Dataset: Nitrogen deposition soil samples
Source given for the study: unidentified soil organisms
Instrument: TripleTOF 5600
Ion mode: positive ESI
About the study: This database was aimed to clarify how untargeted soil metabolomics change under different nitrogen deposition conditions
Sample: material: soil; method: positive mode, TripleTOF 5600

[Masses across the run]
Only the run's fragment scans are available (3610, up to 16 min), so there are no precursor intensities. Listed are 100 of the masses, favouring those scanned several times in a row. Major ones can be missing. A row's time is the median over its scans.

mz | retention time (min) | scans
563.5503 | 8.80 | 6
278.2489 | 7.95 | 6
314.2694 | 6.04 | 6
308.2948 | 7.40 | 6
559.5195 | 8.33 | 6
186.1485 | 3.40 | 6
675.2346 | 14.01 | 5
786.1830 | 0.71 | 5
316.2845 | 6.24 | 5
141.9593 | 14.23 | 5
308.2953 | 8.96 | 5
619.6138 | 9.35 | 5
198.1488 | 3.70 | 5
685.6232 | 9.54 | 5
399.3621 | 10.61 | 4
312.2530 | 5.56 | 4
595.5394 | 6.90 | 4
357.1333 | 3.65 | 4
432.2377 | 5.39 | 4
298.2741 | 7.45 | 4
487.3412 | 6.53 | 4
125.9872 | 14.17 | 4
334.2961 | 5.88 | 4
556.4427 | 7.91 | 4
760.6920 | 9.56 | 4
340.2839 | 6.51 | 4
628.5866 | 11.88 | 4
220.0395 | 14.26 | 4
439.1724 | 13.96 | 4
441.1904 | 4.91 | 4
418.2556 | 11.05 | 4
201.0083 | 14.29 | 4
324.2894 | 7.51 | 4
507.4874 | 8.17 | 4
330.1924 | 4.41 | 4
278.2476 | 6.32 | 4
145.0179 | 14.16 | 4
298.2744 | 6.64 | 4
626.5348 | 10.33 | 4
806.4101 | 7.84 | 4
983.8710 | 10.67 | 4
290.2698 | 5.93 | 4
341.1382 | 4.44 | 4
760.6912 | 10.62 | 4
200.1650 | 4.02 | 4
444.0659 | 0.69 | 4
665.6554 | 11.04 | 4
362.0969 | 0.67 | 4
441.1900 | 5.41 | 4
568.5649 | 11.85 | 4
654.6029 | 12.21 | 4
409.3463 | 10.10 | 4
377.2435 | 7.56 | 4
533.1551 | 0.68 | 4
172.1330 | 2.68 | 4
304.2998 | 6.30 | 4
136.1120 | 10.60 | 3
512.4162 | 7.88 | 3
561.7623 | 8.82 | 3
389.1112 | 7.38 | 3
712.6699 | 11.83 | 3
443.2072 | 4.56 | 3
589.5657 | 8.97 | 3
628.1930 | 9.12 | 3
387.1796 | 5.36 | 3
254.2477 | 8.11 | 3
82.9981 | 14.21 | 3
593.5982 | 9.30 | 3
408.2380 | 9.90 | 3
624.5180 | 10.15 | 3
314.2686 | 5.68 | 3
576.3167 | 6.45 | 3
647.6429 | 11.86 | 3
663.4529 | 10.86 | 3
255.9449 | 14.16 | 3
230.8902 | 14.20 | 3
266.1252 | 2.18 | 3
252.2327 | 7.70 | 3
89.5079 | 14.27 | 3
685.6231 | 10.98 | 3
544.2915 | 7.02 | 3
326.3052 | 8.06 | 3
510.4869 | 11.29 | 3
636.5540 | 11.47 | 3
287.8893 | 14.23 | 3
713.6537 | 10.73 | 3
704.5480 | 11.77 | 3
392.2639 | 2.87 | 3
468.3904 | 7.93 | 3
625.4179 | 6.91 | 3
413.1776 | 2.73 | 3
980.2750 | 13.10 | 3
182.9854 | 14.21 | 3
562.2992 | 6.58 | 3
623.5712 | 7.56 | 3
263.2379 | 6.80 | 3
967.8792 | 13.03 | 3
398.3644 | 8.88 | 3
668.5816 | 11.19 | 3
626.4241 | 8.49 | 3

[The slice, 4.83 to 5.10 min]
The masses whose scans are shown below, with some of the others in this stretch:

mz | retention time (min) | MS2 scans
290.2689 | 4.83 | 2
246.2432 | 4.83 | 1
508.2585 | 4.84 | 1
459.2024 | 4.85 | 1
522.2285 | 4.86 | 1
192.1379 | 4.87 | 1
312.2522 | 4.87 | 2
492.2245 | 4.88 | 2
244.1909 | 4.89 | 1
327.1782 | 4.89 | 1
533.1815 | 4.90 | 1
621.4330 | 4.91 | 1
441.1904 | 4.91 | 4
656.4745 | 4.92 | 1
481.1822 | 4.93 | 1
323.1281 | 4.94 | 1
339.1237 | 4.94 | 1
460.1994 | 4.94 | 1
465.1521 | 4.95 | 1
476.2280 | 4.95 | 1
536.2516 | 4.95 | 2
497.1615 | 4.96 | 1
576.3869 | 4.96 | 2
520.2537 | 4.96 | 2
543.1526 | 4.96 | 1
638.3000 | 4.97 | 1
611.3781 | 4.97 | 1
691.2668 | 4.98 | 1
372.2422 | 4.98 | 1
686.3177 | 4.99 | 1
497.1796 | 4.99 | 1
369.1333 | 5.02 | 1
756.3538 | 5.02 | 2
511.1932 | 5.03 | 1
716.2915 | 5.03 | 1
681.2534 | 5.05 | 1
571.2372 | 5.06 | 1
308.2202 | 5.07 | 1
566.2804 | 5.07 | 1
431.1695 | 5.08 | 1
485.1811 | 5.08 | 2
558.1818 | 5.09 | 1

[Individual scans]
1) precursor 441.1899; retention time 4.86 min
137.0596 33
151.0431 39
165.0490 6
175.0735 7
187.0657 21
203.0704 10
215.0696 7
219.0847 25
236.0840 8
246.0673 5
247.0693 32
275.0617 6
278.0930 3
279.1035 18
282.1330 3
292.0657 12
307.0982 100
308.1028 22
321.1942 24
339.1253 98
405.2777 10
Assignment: [M+H]+ of C25H28O7, probably COc1cc(C2Oc3c(OC)cc(C=CC=O)cc3C2COC(=O)CC(C)C)ccc1O. Confidence 0.71.
Candidates for C25H28O7 [M+H]+, with the chance of each:
COc1cc(C2Oc3c(OC)cc(C=CC=O)cc3C2COC(=O)CC(C)C)ccc1O (0.71)
none of these (0.29)
Peak assignments:
137.0596 C8H9O2+
203.0704 C12H11O3+
215.0696 C13H11O3+
219.0847 C9H15O6+
279.1035 C18H15O3+
307.0982 C19H15O4+
339.1253 C20H19O5+

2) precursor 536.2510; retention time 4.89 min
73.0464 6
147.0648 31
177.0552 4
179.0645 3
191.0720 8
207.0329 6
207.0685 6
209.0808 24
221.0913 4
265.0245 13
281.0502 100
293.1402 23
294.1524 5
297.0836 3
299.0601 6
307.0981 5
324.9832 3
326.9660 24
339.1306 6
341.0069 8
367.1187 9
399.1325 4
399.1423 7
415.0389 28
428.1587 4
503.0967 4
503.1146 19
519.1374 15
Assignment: Likely siloxane background ion. Confidence 0.95.

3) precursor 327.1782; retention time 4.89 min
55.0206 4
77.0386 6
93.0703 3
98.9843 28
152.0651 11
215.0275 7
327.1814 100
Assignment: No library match. No confident formula. By mass alone: 93.0703 C7H9+, 77.0386 C6H5+.

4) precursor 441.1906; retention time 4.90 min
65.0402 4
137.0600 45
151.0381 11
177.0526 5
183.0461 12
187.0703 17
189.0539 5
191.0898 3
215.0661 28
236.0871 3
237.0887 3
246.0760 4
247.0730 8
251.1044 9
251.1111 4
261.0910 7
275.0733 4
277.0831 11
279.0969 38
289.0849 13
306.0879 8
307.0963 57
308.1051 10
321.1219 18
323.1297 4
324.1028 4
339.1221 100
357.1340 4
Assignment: Ion C25H29O7+, likely [M+H]+ of C25H28O7; structure open. Confidence 0.87.
Candidates for C25H28O7 [M+H]+, with the chance of each:
COc1cc(C2Oc3c(OC)cc(C=CC=O)cc3C2COC(=O)CC(C)C)ccc1O (0.50)
none of these (0.50)
Peak assignments:
137.0600 C8H9O2+
151.0381 C8H7O3+
189.0539 C11H9O3+
251.1044 C17H15O2+
261.0910 C18H13O2+
307.0963 C19H15O4+
323.1297 C20H19O4+
339.1221 C20H19O5+
357.1340 C20H21O6+

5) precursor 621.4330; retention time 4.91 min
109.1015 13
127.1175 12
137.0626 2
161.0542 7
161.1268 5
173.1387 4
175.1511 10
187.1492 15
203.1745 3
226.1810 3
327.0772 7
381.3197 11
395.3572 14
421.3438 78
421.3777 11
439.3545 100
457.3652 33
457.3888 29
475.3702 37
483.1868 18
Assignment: Best ion formula, uncertain: C36H61O8+. Confidence 0.81.
Peak assignments:
109.1015 C8H13+
187.1492 C14H19+
439.3545 C30H47O2+
457.3652 C30H49O3+
457.3888 C27H53O5+

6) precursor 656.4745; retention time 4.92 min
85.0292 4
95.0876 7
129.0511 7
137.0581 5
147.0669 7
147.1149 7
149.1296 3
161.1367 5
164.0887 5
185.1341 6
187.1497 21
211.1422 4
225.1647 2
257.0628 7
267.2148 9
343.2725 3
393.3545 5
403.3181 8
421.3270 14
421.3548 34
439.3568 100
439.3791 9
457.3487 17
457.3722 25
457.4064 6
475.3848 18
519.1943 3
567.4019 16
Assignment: Best ion formula, uncertain: C36H66NO9+. Confidence 0.84.
Peak assignments:
185.1341 C14H17+
187.1497 C14H19+
403.3181 C26H43O3+
439.3791 C27H51O4+
457.3487 C26H49O6+
457.4064 C31H53O2+
567.4019 C36H55O5+

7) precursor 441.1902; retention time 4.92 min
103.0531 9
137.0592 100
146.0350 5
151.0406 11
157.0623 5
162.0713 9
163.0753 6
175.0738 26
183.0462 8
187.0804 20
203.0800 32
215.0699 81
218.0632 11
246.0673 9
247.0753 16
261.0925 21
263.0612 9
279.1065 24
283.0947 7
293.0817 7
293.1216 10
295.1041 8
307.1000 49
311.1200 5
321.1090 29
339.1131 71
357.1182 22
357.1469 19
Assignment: The ion is C25H29O7+. This scan alone may not settle the call.

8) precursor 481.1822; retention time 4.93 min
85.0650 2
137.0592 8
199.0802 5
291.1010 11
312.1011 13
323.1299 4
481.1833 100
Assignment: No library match. Ranked ion formulas (unconfirmed): C25H30NaO8+, score 0.21; C22H29N2O10+, score 0.09; C27H29O8+, score 0.08.

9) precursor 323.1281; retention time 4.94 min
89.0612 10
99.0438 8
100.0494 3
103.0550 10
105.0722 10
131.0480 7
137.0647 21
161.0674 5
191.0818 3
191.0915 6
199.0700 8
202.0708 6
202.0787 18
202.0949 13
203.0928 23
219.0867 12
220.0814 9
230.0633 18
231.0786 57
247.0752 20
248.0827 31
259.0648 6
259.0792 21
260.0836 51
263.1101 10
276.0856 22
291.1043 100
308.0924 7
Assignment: Ion C20H19O4+, likely [M+H]+ of C20H18O4; structure open.

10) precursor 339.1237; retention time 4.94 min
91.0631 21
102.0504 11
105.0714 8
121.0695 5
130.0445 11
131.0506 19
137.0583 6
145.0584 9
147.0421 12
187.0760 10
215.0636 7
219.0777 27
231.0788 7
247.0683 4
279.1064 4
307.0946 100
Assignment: The ion is C20H19O5+. This scan alone may not settle the call. Confidence 0.91.
Peak assignments:
131.0506 C9H7O+
137.0583 C8H9O2+
187.0760 C12H11O2+
231.0788 C17H11O+
307.0946 C19H15O4+

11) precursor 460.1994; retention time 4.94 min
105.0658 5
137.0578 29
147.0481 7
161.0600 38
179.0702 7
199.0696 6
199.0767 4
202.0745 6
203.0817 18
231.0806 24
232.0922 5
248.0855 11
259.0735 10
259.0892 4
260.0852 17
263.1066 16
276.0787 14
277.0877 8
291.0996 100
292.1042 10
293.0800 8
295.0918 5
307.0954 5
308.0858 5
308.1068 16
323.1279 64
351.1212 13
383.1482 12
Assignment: Ion C24H30NO8+, likely [M+NH4]+ of C24H26O8; structure open.

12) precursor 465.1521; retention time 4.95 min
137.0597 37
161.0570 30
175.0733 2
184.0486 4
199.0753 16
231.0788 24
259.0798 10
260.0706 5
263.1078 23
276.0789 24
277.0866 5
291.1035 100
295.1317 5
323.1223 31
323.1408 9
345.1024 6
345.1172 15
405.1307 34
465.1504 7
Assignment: Comes out with scan 11, and together they fit one molecule, C24H26O8, as [M+NH4]+ there and [M+Na]+ here. So this ion is probably C24H26NaO8+.
Peak assignments:
137.0597 C8H9O2+
161.0570 C8H10NaO2+
199.0753 C13H11O2+
277.0866 C18H13O3+
323.1223 C18H20NaO4+
323.1408 C22H20NaO+
405.1307 C22H22NaO6+
465.1504 precursor

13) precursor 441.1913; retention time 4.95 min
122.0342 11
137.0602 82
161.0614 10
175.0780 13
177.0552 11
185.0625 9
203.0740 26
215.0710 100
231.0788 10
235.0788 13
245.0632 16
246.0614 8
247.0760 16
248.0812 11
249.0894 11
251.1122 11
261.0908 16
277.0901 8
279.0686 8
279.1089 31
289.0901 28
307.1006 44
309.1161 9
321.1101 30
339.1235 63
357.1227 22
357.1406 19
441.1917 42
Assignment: Ion C25H29O7+, likely [M+H]+ of C25H28O7; structure open. Confidence 0.82. Likely class: 2-arylbenzofuran flavonoids.
Candidates for C25H28O7 [M+H]+, with the chance of each:
COc1cc(C2Oc3c(OC)cc(C=CC=O)cc3C2COC(=O)CC(C)C)ccc1O (0.38)
none of these (0.62)
Peak assignments:
137.0602 C8H9O2+
177.0552 C10H9O3+
215.0710 C13H11O3+
231.0788 C17H11O+
247.0760 C17H11O2+
249.0894 C17H13O2+
251.1122 C10H19O7+
261.0908 C18H13O2+
321.1101 C20H17O4+
339.1235 C20H19O5+
441.1917 precursor

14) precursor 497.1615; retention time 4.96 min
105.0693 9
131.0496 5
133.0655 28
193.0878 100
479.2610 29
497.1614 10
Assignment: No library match. Ranked ion formulas (unconfirmed): C27H29O7S+, score 0.11.

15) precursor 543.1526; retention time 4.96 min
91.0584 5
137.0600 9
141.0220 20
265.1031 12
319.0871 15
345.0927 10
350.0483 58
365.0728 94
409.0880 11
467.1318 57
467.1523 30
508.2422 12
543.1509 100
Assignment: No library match. Ranked ion formulas (unconfirmed): C28H31O7S2+, score 0.10.

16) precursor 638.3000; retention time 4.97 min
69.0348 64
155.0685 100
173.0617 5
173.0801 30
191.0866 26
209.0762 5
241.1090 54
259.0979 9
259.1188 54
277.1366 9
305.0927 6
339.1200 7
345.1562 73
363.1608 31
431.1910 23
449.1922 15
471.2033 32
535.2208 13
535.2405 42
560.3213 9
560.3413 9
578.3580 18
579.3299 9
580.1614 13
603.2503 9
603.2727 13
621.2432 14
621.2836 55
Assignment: The ion is C28H48NO15+. Confidence 0.98. Likely class: Carboxylic acids and derivatives.
Peak assignments:
69.0348 C4H5O+
173.0801 C8H13O4+
191.0866 C15H11+
259.0979 C15H15O4+
259.1188 C12H19O6+
339.1200 C20H19O5+
345.1562 C16H25O8+
431.1910 C20H31O10+
471.2033 C19H35O13+
535.2208 C27H35O11+
535.2405 C24H39O13+

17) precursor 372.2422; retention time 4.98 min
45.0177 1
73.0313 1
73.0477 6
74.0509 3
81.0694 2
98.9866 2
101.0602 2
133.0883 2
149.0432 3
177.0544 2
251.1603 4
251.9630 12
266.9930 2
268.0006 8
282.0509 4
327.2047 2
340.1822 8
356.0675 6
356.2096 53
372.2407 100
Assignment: The ion is C25H30N3+. Confidence 0.94.
Peak assignments:
356.2096 C24H26N3+
372.2407 precursor

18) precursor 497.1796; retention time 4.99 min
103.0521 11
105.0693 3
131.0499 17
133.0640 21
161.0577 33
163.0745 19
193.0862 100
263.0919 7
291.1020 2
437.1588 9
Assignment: Ion C25H30NaO9+, likely [M+Na]+ of C25H30O9; structure open. Confidence 0.99.
Candidates for C25H30O9 [M+Na]+, with the chance of each:
COc1cc(C(OC)C(COC(C)=O)Oc2ccc(C=CCOC(C)=O)cc2OC)ccc1O (in silico) (0.06)
COCC=Cc1ccc(OC(COC(C)=O)C(OC(C)=O)c2ccc(O)c(OC)c2)c(OC)c1 (in silico) (0.03)
COc1ccc(C(OC(C)=O)C(COC(C)=O)Oc2ccc(C(C)OC(C)=O)cc2)cc1OC (0.03)
none of these (0.88)
Peak assignments:
131.0499 C9H7O+
133.0640 C9H9O+
161.0577 C8H10NaO2+
163.0745 C10H11O2+
193.0862 C11H13O3+
263.0919 C14H15O5+

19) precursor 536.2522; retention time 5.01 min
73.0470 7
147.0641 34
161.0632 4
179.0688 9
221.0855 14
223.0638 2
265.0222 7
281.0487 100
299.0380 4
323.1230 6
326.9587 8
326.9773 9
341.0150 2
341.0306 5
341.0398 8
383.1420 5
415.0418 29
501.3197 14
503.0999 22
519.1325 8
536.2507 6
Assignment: Likely siloxane background ion. This scan alone may not settle the call. Confidence 0.93.

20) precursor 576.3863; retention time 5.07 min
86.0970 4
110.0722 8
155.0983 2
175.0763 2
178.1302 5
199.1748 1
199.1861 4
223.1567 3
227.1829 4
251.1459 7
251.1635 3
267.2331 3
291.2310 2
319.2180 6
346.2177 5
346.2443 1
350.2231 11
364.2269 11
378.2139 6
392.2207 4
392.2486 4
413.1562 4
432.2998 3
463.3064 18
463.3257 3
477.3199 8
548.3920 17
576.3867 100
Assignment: Best ion formula, uncertain: C29H50N7O5+. Confidence 0.61. Likely class: Carboxylic acids and derivatives.
Candidates for C29H49N7O5 [M+H]+, with the chance of each:
CCC(C)C1NC(=O)C(CC(C)C)NC(=O)C(Cc2cnc[nH]2)NC(=O)C(C(C)C)NC(=O)C(C(C)CC)NC1=O (in silico) (0.05)
CCC(C)C1NC(=O)C(Cc2cnc[nH]2)NC(=O)C(C(C)CC)NC(=O)C(C(C)C)NC(=O)C(CC(C)C)NC1=O (in silico) (0.05)
none of these (0.90)
Peak assignments:
86.0970 C5H12N+
110.0722 C5H8N3+
175.0763 C11H11O2+
178.1302 C5H16N5O2+
251.1459 C7H19N6O4+
267.2331 C17H31O2+
346.2177 C13H28N7O4+
346.2443 C15H32N5O4+
364.2269 C13H30N7O5+
378.2139 C18H28N5O4+
392.2207 C20H30N3O5+
463.3257 C25H43N4O4+
477.3199 C24H41N6O4+
548.3920 C28H50N7O4+
576.3867 precursor

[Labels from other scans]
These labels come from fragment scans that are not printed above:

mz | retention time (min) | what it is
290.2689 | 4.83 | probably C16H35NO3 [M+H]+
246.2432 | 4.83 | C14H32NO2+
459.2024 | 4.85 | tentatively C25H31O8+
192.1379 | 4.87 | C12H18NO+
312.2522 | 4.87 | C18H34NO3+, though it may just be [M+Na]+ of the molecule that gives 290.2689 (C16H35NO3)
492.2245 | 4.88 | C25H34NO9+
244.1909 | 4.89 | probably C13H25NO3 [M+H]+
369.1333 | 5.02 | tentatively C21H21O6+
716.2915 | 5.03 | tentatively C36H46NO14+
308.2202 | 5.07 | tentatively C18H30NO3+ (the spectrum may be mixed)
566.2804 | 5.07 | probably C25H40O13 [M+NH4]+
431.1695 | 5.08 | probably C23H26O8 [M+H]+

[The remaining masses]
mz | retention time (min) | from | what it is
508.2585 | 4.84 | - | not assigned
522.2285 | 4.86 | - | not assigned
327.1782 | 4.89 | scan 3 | not assigned
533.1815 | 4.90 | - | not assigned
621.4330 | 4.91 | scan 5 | tentatively C36H61O8+
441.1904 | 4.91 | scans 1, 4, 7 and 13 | likely COc1cc(C2Oc3c(OC)cc(C=CC=O)cc3C2COC(=O)CC(C)C)ccc1O, C25H28O7 [M+H]+
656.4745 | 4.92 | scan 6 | tentatively C36H66NO9+
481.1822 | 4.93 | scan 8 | not assigned
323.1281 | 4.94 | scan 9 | probably C20H18O4 [M+H]+
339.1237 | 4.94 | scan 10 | probably C20H19O5+
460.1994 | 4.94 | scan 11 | probably C24H26O8 [M+NH4]+
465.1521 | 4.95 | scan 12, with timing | probably [M+Na]+ of the molecule that gives 460.1994 (C24H26O8)
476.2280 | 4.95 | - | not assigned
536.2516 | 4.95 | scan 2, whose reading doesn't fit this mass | not assigned
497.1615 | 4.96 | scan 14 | not assigned
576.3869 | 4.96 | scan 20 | tentatively C29H50N7O5+
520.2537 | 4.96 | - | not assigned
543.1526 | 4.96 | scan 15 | not assigned
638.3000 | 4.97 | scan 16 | C28H48NO15+
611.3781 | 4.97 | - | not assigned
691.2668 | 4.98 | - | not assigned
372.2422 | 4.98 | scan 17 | C25H30N3+
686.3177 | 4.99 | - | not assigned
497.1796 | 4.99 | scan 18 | probably C25H30O9 [M+Na]+
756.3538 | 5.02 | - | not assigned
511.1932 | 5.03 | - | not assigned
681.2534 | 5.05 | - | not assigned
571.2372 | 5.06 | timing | probably [M+Na]+ of the molecule that gives 566.2804 (C25H40O13)
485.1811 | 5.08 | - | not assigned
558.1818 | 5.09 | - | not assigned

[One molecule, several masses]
- At 4.94 min, 2 masses probably come from one molecule, C24H26O8: 460.1994 [M+NH4]+ and 465.1521 [M+Na]+.
- At 5.07 min, 2 masses probably come from one molecule, C25H40O13: 566.2804 [M+NH4]+ and 571.2372 [M+Na]+.